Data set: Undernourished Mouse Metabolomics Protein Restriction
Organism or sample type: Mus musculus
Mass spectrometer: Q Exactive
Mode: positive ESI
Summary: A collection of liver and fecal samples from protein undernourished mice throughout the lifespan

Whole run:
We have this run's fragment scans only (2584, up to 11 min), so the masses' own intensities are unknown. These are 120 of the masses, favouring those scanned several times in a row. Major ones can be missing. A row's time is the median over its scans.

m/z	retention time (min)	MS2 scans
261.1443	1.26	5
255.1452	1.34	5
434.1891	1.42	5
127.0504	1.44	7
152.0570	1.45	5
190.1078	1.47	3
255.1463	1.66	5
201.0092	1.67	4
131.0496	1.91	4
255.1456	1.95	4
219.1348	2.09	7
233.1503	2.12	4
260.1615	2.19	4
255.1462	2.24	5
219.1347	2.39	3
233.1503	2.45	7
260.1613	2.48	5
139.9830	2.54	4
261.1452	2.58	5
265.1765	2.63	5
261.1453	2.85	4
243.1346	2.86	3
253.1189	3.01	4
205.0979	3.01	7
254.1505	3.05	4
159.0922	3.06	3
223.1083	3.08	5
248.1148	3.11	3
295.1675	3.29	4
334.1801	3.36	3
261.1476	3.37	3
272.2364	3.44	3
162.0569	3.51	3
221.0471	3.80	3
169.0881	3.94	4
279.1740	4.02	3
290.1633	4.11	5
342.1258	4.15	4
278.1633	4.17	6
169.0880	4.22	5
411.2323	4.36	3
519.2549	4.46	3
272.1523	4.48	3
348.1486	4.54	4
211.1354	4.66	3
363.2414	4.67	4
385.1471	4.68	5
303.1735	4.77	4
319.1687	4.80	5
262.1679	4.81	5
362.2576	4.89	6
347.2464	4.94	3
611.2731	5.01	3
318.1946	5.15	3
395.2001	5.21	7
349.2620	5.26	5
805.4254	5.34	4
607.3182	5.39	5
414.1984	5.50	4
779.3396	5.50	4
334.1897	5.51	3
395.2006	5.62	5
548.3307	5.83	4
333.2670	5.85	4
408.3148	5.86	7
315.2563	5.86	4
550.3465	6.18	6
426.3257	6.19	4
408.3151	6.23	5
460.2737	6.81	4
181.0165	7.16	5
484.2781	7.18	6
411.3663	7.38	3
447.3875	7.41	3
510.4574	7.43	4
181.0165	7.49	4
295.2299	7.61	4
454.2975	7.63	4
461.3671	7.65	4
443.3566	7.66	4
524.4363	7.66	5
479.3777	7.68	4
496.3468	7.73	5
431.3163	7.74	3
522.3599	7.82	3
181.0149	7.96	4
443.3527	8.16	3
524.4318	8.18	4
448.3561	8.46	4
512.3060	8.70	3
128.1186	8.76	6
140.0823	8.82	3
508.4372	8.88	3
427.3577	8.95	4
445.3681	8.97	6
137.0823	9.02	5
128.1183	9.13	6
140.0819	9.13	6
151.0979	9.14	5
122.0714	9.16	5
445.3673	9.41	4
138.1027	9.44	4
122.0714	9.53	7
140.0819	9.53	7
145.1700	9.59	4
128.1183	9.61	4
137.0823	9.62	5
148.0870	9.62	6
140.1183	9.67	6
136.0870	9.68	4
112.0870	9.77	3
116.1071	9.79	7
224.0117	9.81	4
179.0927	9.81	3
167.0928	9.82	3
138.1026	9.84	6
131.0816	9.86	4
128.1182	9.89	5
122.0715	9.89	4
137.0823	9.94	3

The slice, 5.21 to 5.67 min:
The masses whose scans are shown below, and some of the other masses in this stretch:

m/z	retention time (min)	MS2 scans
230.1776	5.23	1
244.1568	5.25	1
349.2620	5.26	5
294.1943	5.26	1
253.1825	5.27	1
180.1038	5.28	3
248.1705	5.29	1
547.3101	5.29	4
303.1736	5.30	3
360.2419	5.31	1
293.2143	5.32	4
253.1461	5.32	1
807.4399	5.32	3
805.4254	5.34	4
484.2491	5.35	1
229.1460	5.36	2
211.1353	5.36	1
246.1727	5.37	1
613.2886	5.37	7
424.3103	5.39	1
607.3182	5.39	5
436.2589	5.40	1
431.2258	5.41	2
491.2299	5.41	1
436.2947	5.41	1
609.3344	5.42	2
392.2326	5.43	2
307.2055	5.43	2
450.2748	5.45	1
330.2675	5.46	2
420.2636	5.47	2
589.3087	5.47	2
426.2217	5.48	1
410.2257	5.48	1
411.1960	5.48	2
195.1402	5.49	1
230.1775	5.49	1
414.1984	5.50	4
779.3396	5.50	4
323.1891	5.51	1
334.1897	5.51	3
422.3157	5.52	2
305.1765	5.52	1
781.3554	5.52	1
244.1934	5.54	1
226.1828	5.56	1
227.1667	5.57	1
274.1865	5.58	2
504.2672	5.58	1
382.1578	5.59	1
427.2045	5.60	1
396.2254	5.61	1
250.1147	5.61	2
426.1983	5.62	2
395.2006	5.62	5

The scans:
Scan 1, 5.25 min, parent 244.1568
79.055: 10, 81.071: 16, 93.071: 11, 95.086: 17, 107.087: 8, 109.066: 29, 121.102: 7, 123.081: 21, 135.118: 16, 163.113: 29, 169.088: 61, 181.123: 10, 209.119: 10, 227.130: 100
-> Ion formula probably C12H22NO4+. This ion alone may not settle the call. Estimated probability 0.53.
Fragment ions: 79.055: C6H7+ loss of C6H15NO4 | 81.071: C6H9+ loss of C6H13NO4 | 93.071: C7H9+ loss of C5H13NO4 | 95.086: C7H11+ loss of C5H11NO4 | 107.087: C8H11+ loss of C4H11NO4 | 109.066: C7H9O+ loss of C5H13NO3 | 121.102: C9H13+ loss of C3H9NO4 | 123.081: C8H11O+ loss of C4H11NO3 | 135.118: C10H15+ loss of C2H7NO4 | 163.113: C11H15O+ | 169.088: C9H13O3+ loss of C3H9NO | 181.123: C11H17O2+ loss of CH5NO2 | 209.119: C12H17O3+ loss of H2O + NH3 | 227.130: C12H19O4+ loss of NH3

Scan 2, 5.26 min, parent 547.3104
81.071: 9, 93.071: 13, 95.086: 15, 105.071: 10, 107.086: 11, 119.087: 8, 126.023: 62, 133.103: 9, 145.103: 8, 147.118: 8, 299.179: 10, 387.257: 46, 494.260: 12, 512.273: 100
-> Ion formula probably C26H47N2O8S+. This ion alone may not settle the call. Estimated probability 0.62.
Fragment ions: 81.071: C6H9+ | 93.071: C7H9+ | 95.086: C7H11+ | 105.071: C8H9+ | 107.086: C8H11+ | 119.087: C9H11+ | 126.023: C2H8NO3S+ | 133.103: C10H13+ | 145.103: C11H13+ | 147.118: C11H15+ | 494.260: C26H40NO6S+ loss of 2 H2O + NH3 | 512.273: C26H42NO7S+ loss of H2O + NH3

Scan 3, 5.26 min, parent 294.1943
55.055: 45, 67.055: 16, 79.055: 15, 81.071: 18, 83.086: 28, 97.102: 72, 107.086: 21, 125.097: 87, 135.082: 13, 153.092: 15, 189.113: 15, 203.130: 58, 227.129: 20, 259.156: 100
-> Likely formula C13H24O6 ([M+NH4]+, ion C13H28NO6+). A better scan would help confirm this. Estimated probability 0.88.
Fragment ions: 55.055: C4H7+ | 67.055: C5H7+ | 79.055: C6H7+ | 81.071: C6H9+ | 83.086: C6H11+ | 97.102: C7H13+ loss of C6H15NO6 | 107.086: C8H11+ | 125.097: C8H13O+ | 135.082: C9H11O+ | 153.092: C9H13O2+ | 189.113: C9H17O4+ loss of C4H11NO2 | 203.130: C10H19O4+ loss of C3H9NO2 | 227.129: C12H19O4+ | 259.156: C13H23O5+ loss of H2O + NH3
Possible structures for C13H24O6 [M+NH4]+ (probability): 9-O-(2,3-dihydroxypropyl) 1-O-methyl nonanedioate, COC(=O)CCCCCCCC(=O)OCC(O)CO (in silico): 7% | COC(=O)CCCCCCCC(=O)OC(CO)CO (in silico): 3% | something else: 90%

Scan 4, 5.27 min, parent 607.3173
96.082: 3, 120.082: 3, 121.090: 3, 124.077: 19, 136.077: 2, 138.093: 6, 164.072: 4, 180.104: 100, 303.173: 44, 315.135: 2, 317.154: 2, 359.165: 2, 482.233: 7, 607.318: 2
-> Likely formula C33H42N4O7 ([M+H]+, ion C33H43N4O7+). Estimated probability 0.87. Likely class: Tetrapyrroles and derivatives.
Fragment ions: 124.077: C7H10NO+ | 138.093: C8H12NO+ | 180.104: C10H14NO2+ | 607.318: C33H43N4O7+ precursor

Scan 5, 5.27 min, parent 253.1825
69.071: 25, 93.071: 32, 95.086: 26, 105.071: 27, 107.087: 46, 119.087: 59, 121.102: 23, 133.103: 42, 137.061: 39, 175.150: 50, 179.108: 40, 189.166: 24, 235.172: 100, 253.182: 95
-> Likely formula C15H24O3 ([M+H]+, ion C15H25O3+). Estimated probability 0.82.
Fragment ions: 69.071: C5H9+ loss of C10H16O3 | 93.071: C7H9+ loss of C8H16O3 | 95.086: C7H11+ loss of C8H14O3 | 105.071: C8H9+ loss of C7H16O3 | 107.087: C8H11+ loss of C7H14O3 | 119.087: C9H11+ loss of C6H14O3 | 121.102: C9H13+ loss of C6H12O3 | 133.103: C10H13+ loss of C5H12O3 | 137.061: C8H9O2+ loss of C7H16O | 175.150: C13H19+ loss of C2H6O3 | 179.108: C11H15O2+ loss of C4H10O | 189.166: C14H21+ loss of CH2O2 + H2O | 235.172: C15H23O2+ loss of H2O | 253.182: C15H25O3+ precursor

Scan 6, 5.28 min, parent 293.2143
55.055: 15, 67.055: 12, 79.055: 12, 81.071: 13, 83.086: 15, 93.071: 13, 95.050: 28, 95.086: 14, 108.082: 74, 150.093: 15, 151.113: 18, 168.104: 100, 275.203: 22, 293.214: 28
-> Ion formula probably C18H29O3+. A better scan would help confirm this.

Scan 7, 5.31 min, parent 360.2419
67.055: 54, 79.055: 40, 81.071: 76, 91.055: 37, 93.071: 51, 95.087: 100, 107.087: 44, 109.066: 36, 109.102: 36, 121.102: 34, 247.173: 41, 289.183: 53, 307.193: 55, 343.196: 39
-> The ion is C18H34NO6+. A better scan would help confirm this. Estimated probability 0.91.
Fragment ions: 67.055: C5H7+ | 79.055: C6H7+ | 81.071: C6H9+ | 91.055: C7H7+ | 93.071: C7H9+ | 95.087: C7H11+ | 107.087: C8H11+ | 109.066: C7H9O+ | 109.102: C8H13+ | 121.102: C9H13+ | 289.183: C18H25O3+ | 307.193: C18H27O4+ loss of 2 H2O + NH3

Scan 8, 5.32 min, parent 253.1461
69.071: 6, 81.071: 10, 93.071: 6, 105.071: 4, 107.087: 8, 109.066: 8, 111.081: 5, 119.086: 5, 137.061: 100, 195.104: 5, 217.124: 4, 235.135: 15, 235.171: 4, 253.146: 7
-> Likely formula C14H20O4 ([M+H]+, ion C14H21O4+). Estimated probability 0.92.
Fragment ions: 69.071: C5H9+ loss of C9H12O4 | 81.071: C6H9+ loss of C8H12O4 | 93.071: C7H9+ loss of C7H12O4 | 105.071: C8H9+ loss of C6H12O4 | 107.087: C8H11+ loss of C6H10O4 | 109.066: C7H9O+ loss of C7H12O3 | 111.081: C7H11O+ loss of C7H10O3 | 119.086: C9H11+ loss of C5H10O4 | 137.061: C8H9O2+ loss of C6H12O2 | 195.104: C11H15O3+ loss of C3H6O | 217.124: C14H17O2+ loss of 2 H2O | 235.135: C14H19O3+ loss of H2O | 253.146: C14H21O4+ precursor
Possible structures for C14H20O4 [M+H]+ (probability): 7-(3-hydroxy-5-methoxyphenyl)heptanoic acid, COc1cc(O)cc(CCCCCCC(=O)O)c1: 8% | COc1cc(CCCCCCC(=O)O)ccc1O (in silico): 3% | something else: 89%

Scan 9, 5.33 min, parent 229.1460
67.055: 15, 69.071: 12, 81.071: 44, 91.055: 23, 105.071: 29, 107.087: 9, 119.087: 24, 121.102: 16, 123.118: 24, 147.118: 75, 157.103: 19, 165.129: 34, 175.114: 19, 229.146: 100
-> Probably FA 12:2;O2, C12H20O4, as [M+H]+. A better scan would help confirm this. Estimated probability 0.78.
Fragment ions: 67.055: C5H7+ loss of C7H14O4 | 69.071: C5H9+ loss of C7H12O4 | 81.071: C6H9+ loss of C6H12O4 | 91.055: C7H7+ | 105.071: C8H9+ | 107.087: C8H11+ loss of C4H10O4 | 119.087: C9H11+ | 121.102: C9H13+ loss of C3H8O4 | 123.118: C9H15+ loss of C3H6O4 | 147.118: C11H15+ | 157.103: C12H13+ | 165.129: C11H17O+ loss of CH2O2 + H2O | 175.114: C12H15O+ loss of 3 H2O | 229.146: C12H21O4+ precursor

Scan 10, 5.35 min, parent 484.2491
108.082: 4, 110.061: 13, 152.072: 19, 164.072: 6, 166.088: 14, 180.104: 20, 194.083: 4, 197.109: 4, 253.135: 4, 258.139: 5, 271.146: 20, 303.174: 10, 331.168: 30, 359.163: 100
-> Likely formula C26H33N3O6 ([M+H]+, ion C26H34N3O6+). A better scan would help confirm this. Estimated probability 0.75.
Fragment ions: 108.082: C7H10N+ | 110.061: C6H8NO+ | 152.072: C8H10NO2+ | 164.072: C9H10NO2+ | 166.088: C9H12NO2+ | 180.104: C10H14NO2+ | 194.083: C10H12NO3+ | 197.109: C13H13N2+ | 253.135: C16H17N2O+

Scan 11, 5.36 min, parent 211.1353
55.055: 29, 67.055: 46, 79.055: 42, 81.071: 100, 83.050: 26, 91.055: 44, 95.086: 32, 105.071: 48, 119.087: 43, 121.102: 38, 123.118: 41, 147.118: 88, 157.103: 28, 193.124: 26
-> Appears at about the same time as scan 9, and together they fit one molecule, C12H20O4, as [M+H]+ there and [M+H-H2O]+ here. Tentatively the lipid FA 12:2;O2 (C12H20O4, [M+H-H2O]+). A better scan would help confirm this. Estimated probability 0.53.
Fragment ions: 55.055: C4H7+ loss of C8H12O3 | 67.055: C5H7+ loss of C7H12O3 | 79.055: C6H7+ loss of C6H12O3 | 81.071: C6H9+ loss of C6H10O3 | 83.050: C5H7O+ loss of C7H12O2 | 91.055: C7H7+ loss of C5H12O3 | 95.086: C7H11+ loss of C5H8O3 | 105.071: C8H9+ loss of C4H10O3 | 119.087: C9H11+ loss of C3H8O3 | 121.102: C9H13+ loss of C3H6O3 | 123.118: C9H15+ loss of C3H4O3 | 147.118: C11H15+ loss of CH2O2 + H2O | 157.103: C12H13+ loss of 3 H2O | 193.124: C12H17O2+ loss of H2O

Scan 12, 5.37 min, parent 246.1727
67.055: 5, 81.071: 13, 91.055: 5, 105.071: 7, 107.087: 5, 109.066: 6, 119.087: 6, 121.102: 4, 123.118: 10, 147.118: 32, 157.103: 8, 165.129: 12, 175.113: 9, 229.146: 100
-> Appears at about the same time as scan 9, and the two masses fit one molecule, C12H20O4, as [M+H]+ there and [M+NH4]+ here. The ion is then C12H24NO4+.
Fragment ions: 67.055: C5H7+ loss of C7H17NO4 | 81.071: C6H9+ loss of C6H15NO4 | 91.055: C7H7+ | 105.071: C8H9+ | 107.087: C8H11+ | 109.066: C7H9O+ | 119.087: C9H11+ | 121.102: C9H13+ | 123.118: C9H15+ loss of C3H9NO4 | 147.118: C11H15+ | 157.103: C12H13+ | 165.129: C11H17O+ | 175.113: C12H15O+ | 229.146: C12H21O4+ loss of NH3

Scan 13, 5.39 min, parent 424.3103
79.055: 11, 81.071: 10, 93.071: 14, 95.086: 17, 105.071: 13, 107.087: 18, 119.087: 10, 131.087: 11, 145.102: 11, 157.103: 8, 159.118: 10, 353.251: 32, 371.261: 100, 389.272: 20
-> [M+NH4]+ of C24H38O5; best candidate, uncertain: 3-Dehydrocholic acid, CC(CCC(=O)O)C1CCC2C3C(O)CC4CC(=O)CCC4(C)C3CC(O)C12C. Estimated probability 0.52. Likely class: Steroids and steroid derivatives.
Fragment ions: 79.055: C6H7+ | 81.071: C6H9+ | 93.071: C7H9+ | 95.086: C7H11+ | 105.071: C8H9+ | 107.087: C8H11+ | 119.087: C9H11+ | 131.087: C10H11+ | 145.102: C11H13+ | 157.103: C12H13+ | 159.118: C12H15+ | 353.251: C24H33O2+ | 371.261: C24H35O3+ loss of 2 H2O + NH3 | 389.272: C24H37O4+ loss of H2O + NH3
Possible structures for C24H38O5 [M+NH4]+ (probability): 3-Dehydrocholic acid, CC(CCC(=O)O)C1CCC2C3C(O)CC4CC(=O)CCC4(C)C3CC(O)C12C: 52% | 6alpha,7alpha-Dihydroxy-3-oxo-5beta-cholan-24-oic Acid, CC(CCC(=O)O)C1CCC2C3C(O)C(O)C4CC(=O)CCC4(C)C3CCC12C: 6% | 6beta,12alpha-Dihydroxy-3-oxo-5beta-cholan-24-oic Acid, CC(CCC(=O)O)C1CCC2C3CC(O)C4CC(=O)CCC4(C)C3CC(O)C12C: 5% | CC(CCC(=O)O)C1CCC2C3CCC4CC(O)CC(=O)C4(C)C3CC(O)C12C: 5% | something else: 32%

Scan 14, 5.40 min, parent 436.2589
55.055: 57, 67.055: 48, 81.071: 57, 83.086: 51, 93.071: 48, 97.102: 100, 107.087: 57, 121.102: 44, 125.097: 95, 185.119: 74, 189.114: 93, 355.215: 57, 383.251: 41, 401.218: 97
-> The ion is C20H38NO9+. A better scan would help confirm this. Estimated probability 0.92.
Fragment ions: 55.055: C4H7+ | 67.055: C5H7+ | 81.071: C6H9+ | 83.086: C6H11+ | 93.071: C7H9+ | 97.102: C7H13+ | 107.087: C8H11+ | 121.102: C9H13+ | 125.097: C8H13O+ | 185.119: C10H17O3+ | 189.114: C9H17O4+ | 355.215: C19H31O6+ | 401.218: C20H33O8+ loss of H2O + NH3

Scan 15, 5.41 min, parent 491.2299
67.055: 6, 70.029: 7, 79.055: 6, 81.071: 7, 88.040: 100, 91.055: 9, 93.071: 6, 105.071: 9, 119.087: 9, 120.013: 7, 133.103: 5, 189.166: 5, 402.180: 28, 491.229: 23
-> Likely formula C22H38N2O6S2 ([M+H]+, ion C22H39N2O6S2+). Estimated probability 0.75.
Fragment ions: 67.055: C5H7+ | 70.029: C3H4NO+ | 79.055: C6H7+ | 81.071: C6H9+ | 88.040: C3H6NO2+ | 91.055: C7H7+ | 93.071: C7H9+ | 105.071: C8H9+ | 119.087: C9H11+ | 120.013: C3H6NO2S+ | 133.103: C10H13+ | 491.229: C22H39N2O6S2+ precursor

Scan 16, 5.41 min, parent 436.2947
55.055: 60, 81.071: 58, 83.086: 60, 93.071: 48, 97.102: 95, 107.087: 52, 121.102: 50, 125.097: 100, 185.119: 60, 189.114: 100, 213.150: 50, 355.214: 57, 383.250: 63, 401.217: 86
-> Ion formula probably C21H42NO8+. A better scan would help confirm this. Estimated probability 0.85.
Fragment ions: 55.055: C4H7+ | 81.071: C6H9+ | 83.086: C6H11+ | 93.071: C7H9+ | 97.102: C7H13+ | 107.087: C8H11+ | 121.102: C9H13+ | 125.097: C8H13O+ | 185.119: C10H17O3+ | 189.114: C9H17O4+ | 213.150: C12H21O3+ | 355.214: C19H31O6+

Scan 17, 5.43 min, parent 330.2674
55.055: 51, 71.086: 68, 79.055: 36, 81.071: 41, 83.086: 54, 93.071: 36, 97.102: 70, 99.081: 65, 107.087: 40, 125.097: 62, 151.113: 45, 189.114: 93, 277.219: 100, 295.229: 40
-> Likely formula C18H32O4 ([M+NH4]+, ion C18H36NO4+). A better scan would help confirm this. Estimated probability 0.87.
Fragment ions: 55.055: C4H7+ | 71.086: C5H11+ | 79.055: C6H7+ | 81.071: C6H9+ | 83.086: C6H11+ | 93.071: C7H9+ | 97.102: C7H13+ | 99.081: C6H11O+ | 107.087: C8H11+ | 125.097: C8H13O+ | 151.113: C10H15O+ | 189.114: C9H17O4+ loss of C9H19N | 277.219: C18H29O2+ loss of 2 H2O + NH3 | 295.229: C18H31O3+ loss of H2O + NH3

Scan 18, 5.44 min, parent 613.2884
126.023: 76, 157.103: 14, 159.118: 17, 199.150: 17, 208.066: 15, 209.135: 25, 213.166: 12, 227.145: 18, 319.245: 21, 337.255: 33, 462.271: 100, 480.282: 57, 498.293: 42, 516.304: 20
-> [M+NH4]+ of C26H45NO10S2; a weak lead is 3-Sulfocholyltaurine, CC(CCC(=O)NCCS(=O)(=O)O)C1CCC2C3C(O)CC4CC(OS(=O)(=O)O)CCC4(C)C3CC(O)C12C or something close to it. Estimated probability 0.52. Likely class: Steroids and steroid derivatives.
Fragment ions: 126.023: C2H8NO3S+ | 157.103: C12H13+ | 159.118: C12H15+ | 208.066: C7H14NO4S+ | 498.293: C23H48NO6S2+ loss of C3HNO4 | 516.304: C26H46NO7S+ loss of H3NO3S
Possible structures for C26H45NO10S2 [M+NH4]+ (probability): 3-Sulfocholyltaurine, CC(CCC(=O)NCCS(=O)(=O)O)C1CCC2C3C(O)CC4CC(OS(=O)(=O)O)CCC4(C)C3CC(O)C12C: 26% | CC(CCC(=O)NCCS(=O)(=O)O)C1CCC2C3C(OS(=O)(=O)O)CC4CC(O)CCC4(C)C3CC(O)C12C: 16% | something else: 58%

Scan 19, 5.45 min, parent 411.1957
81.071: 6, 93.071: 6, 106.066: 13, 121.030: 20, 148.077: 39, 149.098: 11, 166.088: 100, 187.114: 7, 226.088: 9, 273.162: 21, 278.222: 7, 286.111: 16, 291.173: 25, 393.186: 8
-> Likely formula C23H26N2O5 ([M+H]+, ion C23H27N2O5+). Estimated probability 0.82. Likely class: Benzene and substituted derivatives.
Fragment ions: 81.071: C6H9+ | 93.071: C7H9+ | 106.066: C7H8N+ | 121.030: C7H5O2+ | 148.077: C9H10NO+ | 149.098: C10H13O+ | 166.088: C9H12NO2+ | 226.088: C14H12NO2+ loss of C9H15NO3 | 286.111: C16H16NO4+ loss of C7H11NO | 393.186: C23H25N2O4+ loss of H2O

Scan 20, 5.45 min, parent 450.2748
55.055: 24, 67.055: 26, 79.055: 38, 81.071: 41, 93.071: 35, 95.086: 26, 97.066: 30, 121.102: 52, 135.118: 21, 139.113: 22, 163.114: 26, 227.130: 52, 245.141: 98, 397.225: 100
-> Likely formula C21H36O9 ([M+NH4]+, ion C21H40NO9+). Estimated probability 0.90.
Fragment ions: 55.055: C4H7+ | 67.055: C5H7+ | 79.055: C6H7+ | 81.071: C6H9+ | 93.071: C7H9+ | 95.086: C7H11+ | 97.066: C6H9O+ | 121.102: C9H13+ | 135.118: C10H15+ | 139.113: C9H15O+ | 163.114: C11H15O+ | 227.130: C12H19O4+ | 245.141: C12H21O5+ | 397.225: C21H33O7+ loss of 2 H2O + NH3

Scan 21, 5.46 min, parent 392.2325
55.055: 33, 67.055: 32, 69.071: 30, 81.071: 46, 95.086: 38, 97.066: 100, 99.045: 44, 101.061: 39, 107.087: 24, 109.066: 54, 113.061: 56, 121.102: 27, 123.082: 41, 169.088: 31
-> Likely formula C18H30O8 ([M+NH4]+, ion C18H34NO8+). A better scan would help confirm this. Estimated probability 0.90.
Fragment ions: 55.055: C4H7+ | 67.055: C5H7+ | 69.071: C5H9+ | 81.071: C6H9+ | 95.086: C7H11+ | 97.066: C6H9O+ | 99.045: C5H7O2+ | 101.061: C5H9O2+ | 107.087: C8H11+ | 109.066: C7H9O+ | 113.061: C6H9O2+ | 121.102: C9H13+ | 123.082: C8H11O+ | 169.088: C9H13O3+
Possible structures for C18H30O8 [M+NH4]+ (probability): CC(OCC1CO1)C(OCC1CO1)C(OCC1CO1)C(C)OCC1CO1: 7% | C(OCC(COCC1CO1)C(COCC1CO1)COCC1CO1)C1CO1: 4% | something else: 89%

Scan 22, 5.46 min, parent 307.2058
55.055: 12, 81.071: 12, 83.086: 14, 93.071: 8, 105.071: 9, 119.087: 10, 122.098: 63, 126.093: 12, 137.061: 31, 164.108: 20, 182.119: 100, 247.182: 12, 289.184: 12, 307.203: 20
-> Precursor loses C2H4O2 to 247.182. Fragments with one fitting formula: 122.098 C8H12N+, 93.071 C7H9+, 83.086 C6H11+, 81.071 C6H9+, 55.055 C4H7+. No confident formula. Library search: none.

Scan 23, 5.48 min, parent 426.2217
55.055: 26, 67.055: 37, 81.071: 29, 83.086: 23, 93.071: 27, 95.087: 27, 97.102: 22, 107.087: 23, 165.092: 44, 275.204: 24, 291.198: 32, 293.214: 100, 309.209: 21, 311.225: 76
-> Fragments with one fitting formula: 107.087 C8H11+, 97.102 C7H13+, 95.087 C7H11+, 93.071 C7H9+, 83.086 C6H11+, 81.071 C6H9+, 67.055 C5H7+, 55.055 C4H7+. Candidate ion formulas, none certain: C24H32N3O2S+ 0.18. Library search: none.

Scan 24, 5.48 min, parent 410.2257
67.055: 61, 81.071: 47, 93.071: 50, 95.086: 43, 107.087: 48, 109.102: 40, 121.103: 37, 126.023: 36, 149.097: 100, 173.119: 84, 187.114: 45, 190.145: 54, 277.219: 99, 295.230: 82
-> Ion formula probably C18H36NO7S+. A better scan would help confirm this. Estimated probability 0.78.
Fragment ions: 67.055: C5H7+ | 81.071: C6H9+ | 93.071: C7H9+ | 95.086: C7H11+ | 107.087: C8H11+ | 109.102: C8H13+ | 121.103: C9H13+ | 149.097: C10H13O+ | 173.119: C9H17O3+ | 190.145: C9H20NO3+ | 277.219: C15H33O2S+ loss of C3H3NO5

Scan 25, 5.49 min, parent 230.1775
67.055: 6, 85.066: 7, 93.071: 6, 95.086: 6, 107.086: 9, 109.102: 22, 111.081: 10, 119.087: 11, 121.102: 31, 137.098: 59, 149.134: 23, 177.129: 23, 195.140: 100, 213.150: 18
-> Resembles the [M+NH4]+ spectrum of 2-((1S)-1-Hydroxypentyl)-4-methoxy-2,3-dihydropyran-6-one (CCCCC(O)C1CC(OC)=CC(=O)O1, m/z 232.1543); the precursor differs by +CH2 -O. That gives C12H20O3 ([M+NH4]+). The formula is firmer than the structure.
Fragment ions: 85.066: C5H9O+ loss of C7H15NO2 | 93.071: C7H9+ | 95.086: C7H11+ loss of C5H13NO3 | 107.086: C8H11+ | 109.102: C8H13+ loss of C4H11NO3 | 111.081: C7H11O+ loss of C5H13NO2 | 119.087: C9H11+ | 121.102: C9H13+ | 137.098: C9H13O+ | 149.134: C11H17+ | 177.129: C12H17O+ loss of 2 H2O + NH3 | 195.140: C12H19O2+ loss of H2O + NH3 | 213.150: C12H21O3+ loss of NH3

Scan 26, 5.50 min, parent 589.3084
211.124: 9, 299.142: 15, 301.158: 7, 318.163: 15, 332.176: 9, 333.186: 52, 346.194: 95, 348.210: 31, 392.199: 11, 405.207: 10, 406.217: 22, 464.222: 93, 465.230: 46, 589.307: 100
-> Likely formula C33H40N4O6 ([M+H]+, ion C33H41N4O6+). Estimated probability 0.85. Likely class: Tetrapyrroles and derivatives.
Fragment ions: 211.124: C14H15N2+ | 332.176: C21H22N3O+ | 333.186: C23H25O2+ | 465.230: C28H33O6+ loss of C5H8N4 | 589.307: C33H41N4O6+ precursor
Possible structures for C33H40N4O6 [M+H]+ (probability): CC=C1C(=CC2=NC(=Cc3[nH]c(CC4NC(=O)C(CC)=C4C)c(C)c3CCC(=O)O)C(CCC(=O)O)=C2C)NC(=O)C1C (in silico): 10% | something else: 90%

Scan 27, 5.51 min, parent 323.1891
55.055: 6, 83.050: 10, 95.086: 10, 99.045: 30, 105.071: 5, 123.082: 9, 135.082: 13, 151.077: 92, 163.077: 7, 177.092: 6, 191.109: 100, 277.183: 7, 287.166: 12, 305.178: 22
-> Likely formula C18H26O5 ([M+H]+, ion C18H27O5+). Estimated probability 0.78.
Fragment ions: 55.055: C4H7+ | 83.050: C5H7O+ | 95.086: C7H11+ | 99.045: C5H7O2+ | 105.071: C8H9+ | 123.082: C8H11O+ | 135.082: C9H11O+ loss of C9H16O4 | 151.077: C9H11O2+ loss of C9H16O3 | 163.077: C10H11O2+ loss of C8H16O3 | 177.092: C11H13O2+ loss of C7H14O3 | 191.109: C12H15O2+ loss of C6H12O3 | 277.183: C17H25O3+ loss of CH2O2 | 287.166: C18H23O3+ loss of 2 H2O | 305.178: C18H25O4+ loss of H2O

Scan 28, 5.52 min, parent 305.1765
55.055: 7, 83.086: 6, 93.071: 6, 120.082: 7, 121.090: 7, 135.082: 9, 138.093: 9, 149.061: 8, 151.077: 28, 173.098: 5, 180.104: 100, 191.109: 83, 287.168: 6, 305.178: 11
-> Elutes with scan 27, and together they fit one molecule, C18H26O5, as [M+H]+ there and [M+H-H2O]+ here. Going by this scan only: Ion formula probably C17H23N2O3+. The selected precursor is its M+2 isotope peak. Estimated probability 0.59.

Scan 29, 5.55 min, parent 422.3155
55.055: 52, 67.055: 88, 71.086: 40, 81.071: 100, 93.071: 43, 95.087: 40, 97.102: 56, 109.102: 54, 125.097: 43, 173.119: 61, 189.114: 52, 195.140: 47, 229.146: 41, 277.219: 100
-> The ion is C21H44NO7+. Estimated probability 0.94. Likely class: Fatty Acyls. A better scan would help confirm this.
Fragment ions: 55.055: C4H7+ | 67.055: C5H7+ | 71.086: C5H11+ | 81.071: C6H9+ | 93.071: C7H9+ | 95.087: C7H11+ | 97.102: C7H13+ | 109.102: C8H13+ | 125.097: C8H13O+ | 173.119: C9H17O3+ | 189.114: C9H17O4+ | 195.140: C12H19O2+ | 277.219: C18H29O2+

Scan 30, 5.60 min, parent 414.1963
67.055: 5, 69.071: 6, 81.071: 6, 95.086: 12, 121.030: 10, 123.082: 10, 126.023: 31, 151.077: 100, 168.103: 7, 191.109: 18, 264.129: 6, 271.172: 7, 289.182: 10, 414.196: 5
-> Likely formula C20H31NO6S ([M+H]+, ion C20H32NO6S+). A better scan would help confirm this. Estimated probability 0.85.
Fragment ions: 67.055: C5H7+ | 69.071: C5H9+ | 81.071: C6H9+ | 95.086: C7H11+ | 121.030: C7H5O2+ | 123.082: C8H11O+ | 126.023: C2H8NO3S+ | 151.077: C9H11O2+ | 168.103: C9H14NO2+ | 264.129: C11H22NO4S+ loss of C9H10O2 | 414.196: C20H32NO6S+ precursor
Possible structures for C20H31NO6S [M+H]+ (probability): Cc1c(O)cc2c(c1C)OC(C)(CCCC(C)C(=O)NCCS(=O)(=O)O)CC2 (in silico): 17% | something else: 83%

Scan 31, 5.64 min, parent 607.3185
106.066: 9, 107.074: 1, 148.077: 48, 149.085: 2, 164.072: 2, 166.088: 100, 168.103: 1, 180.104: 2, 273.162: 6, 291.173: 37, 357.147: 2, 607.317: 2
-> Ion formula probably C33H43N4O7+. Estimated probability 0.84. Likely class: Tetrapyrroles and derivatives. A better scan would help confirm this.
Fragment ions: 106.066: C7H8N+ | 148.077: C9H10NO+ | 166.088: C9H12NO2+ | 607.317: C33H43N4O7+ precursor

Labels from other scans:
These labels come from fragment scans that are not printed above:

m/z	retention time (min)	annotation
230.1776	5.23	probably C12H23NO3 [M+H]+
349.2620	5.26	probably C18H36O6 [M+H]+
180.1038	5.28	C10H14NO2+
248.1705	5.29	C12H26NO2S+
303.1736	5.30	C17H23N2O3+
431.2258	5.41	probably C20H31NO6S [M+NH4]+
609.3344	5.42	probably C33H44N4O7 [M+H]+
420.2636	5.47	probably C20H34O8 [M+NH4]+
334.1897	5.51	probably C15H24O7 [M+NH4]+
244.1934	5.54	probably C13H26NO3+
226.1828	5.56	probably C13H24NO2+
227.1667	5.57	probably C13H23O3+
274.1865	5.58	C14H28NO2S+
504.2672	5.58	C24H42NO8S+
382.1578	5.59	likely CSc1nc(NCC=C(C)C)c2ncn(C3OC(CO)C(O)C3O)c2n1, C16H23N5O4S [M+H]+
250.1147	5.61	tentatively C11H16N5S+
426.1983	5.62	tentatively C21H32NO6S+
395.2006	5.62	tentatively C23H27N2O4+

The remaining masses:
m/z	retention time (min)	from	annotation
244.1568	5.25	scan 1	tentatively C12H22NO4+
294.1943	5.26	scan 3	probably C13H24O6 [M+NH4]+
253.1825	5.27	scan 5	probably C15H24O3 [M+H]+
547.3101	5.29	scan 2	tentatively C26H47N2O8S+
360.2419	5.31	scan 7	probably C18H34NO6+
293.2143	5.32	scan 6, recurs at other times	tentatively C18H29O3+ (perhaps background, or a peak's tail)
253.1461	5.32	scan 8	probably C14H20O4 [M+H]+
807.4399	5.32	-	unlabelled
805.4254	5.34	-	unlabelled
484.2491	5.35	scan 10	probably C26H33N3O6 [M+H]+
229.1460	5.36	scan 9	likely FA 12:2;O2, C12H20O4 [M+H]+
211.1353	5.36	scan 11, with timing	probably [M+H-H2O]+ of the molecule that gives 229.1460 (likely FA 12:2;O2)
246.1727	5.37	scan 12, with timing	probably [M+NH4]+ of the molecule that gives 229.1460 (likely FA 12:2;O2)
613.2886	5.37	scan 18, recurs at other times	tentatively 3-Sulfocholyltaurine or an isomer, C26H45NO10S2 [M+NH4]+ (perhaps background, or a peak's tail)
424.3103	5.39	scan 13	tentatively 3-Dehydrocholic acid, C24H38O5 [M+NH4]+
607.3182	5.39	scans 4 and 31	probably C33H42N4O7 [M+H]+
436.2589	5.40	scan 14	probably C20H38NO9+
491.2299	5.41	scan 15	probably C22H38N2O6S2 [M+H]+
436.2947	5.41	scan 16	tentatively C21H42NO8+
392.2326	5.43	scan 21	probably C18H30O8 [M+NH4]+
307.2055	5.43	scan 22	unlabelled
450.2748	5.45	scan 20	probably C21H36O9 [M+NH4]+
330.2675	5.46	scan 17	probably C18H32O4 [M+NH4]+
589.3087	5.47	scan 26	probably C33H40N4O6 [M+H]+
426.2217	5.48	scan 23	unlabelled
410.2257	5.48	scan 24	tentatively C18H36NO7S+
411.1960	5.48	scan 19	probably C23H26N2O5 [M+H]+
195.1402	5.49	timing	probably [M+H-H2O]+ of the molecule that gives 230.1775 (C12H20O3)
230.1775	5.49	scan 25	probably C12H20O3 [M+NH4]+
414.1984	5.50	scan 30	probably C20H31NO6S [M+H]+
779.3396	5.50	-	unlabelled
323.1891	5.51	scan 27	probably C18H26O5 [M+H]+
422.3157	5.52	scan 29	probably C21H44NO7+
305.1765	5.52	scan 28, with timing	probably [M+H-H2O]+ of the molecule that gives 323.1891 (C18H26O5)
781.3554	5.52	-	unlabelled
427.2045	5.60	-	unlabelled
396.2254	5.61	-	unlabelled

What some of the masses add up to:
- At 5.36 min, 3 masses probably come from one molecule, likely FA 12:2;O2 (C12H20O4): 229.1460 [M+H]+, 246.1727 [M+NH4]+ and 211.1353 [M+H-H2O]+.
- At 5.49 min, 2 masses probably come from one molecule, C12H20O3: 230.1775 [M+NH4]+ and 195.1402 [M+H-H2O]+.
- At 5.51 min, 2 masses probably come from one molecule, C18H26O5: 323.1891 [M+H]+ and 305.1765 [M+H-H2O]+.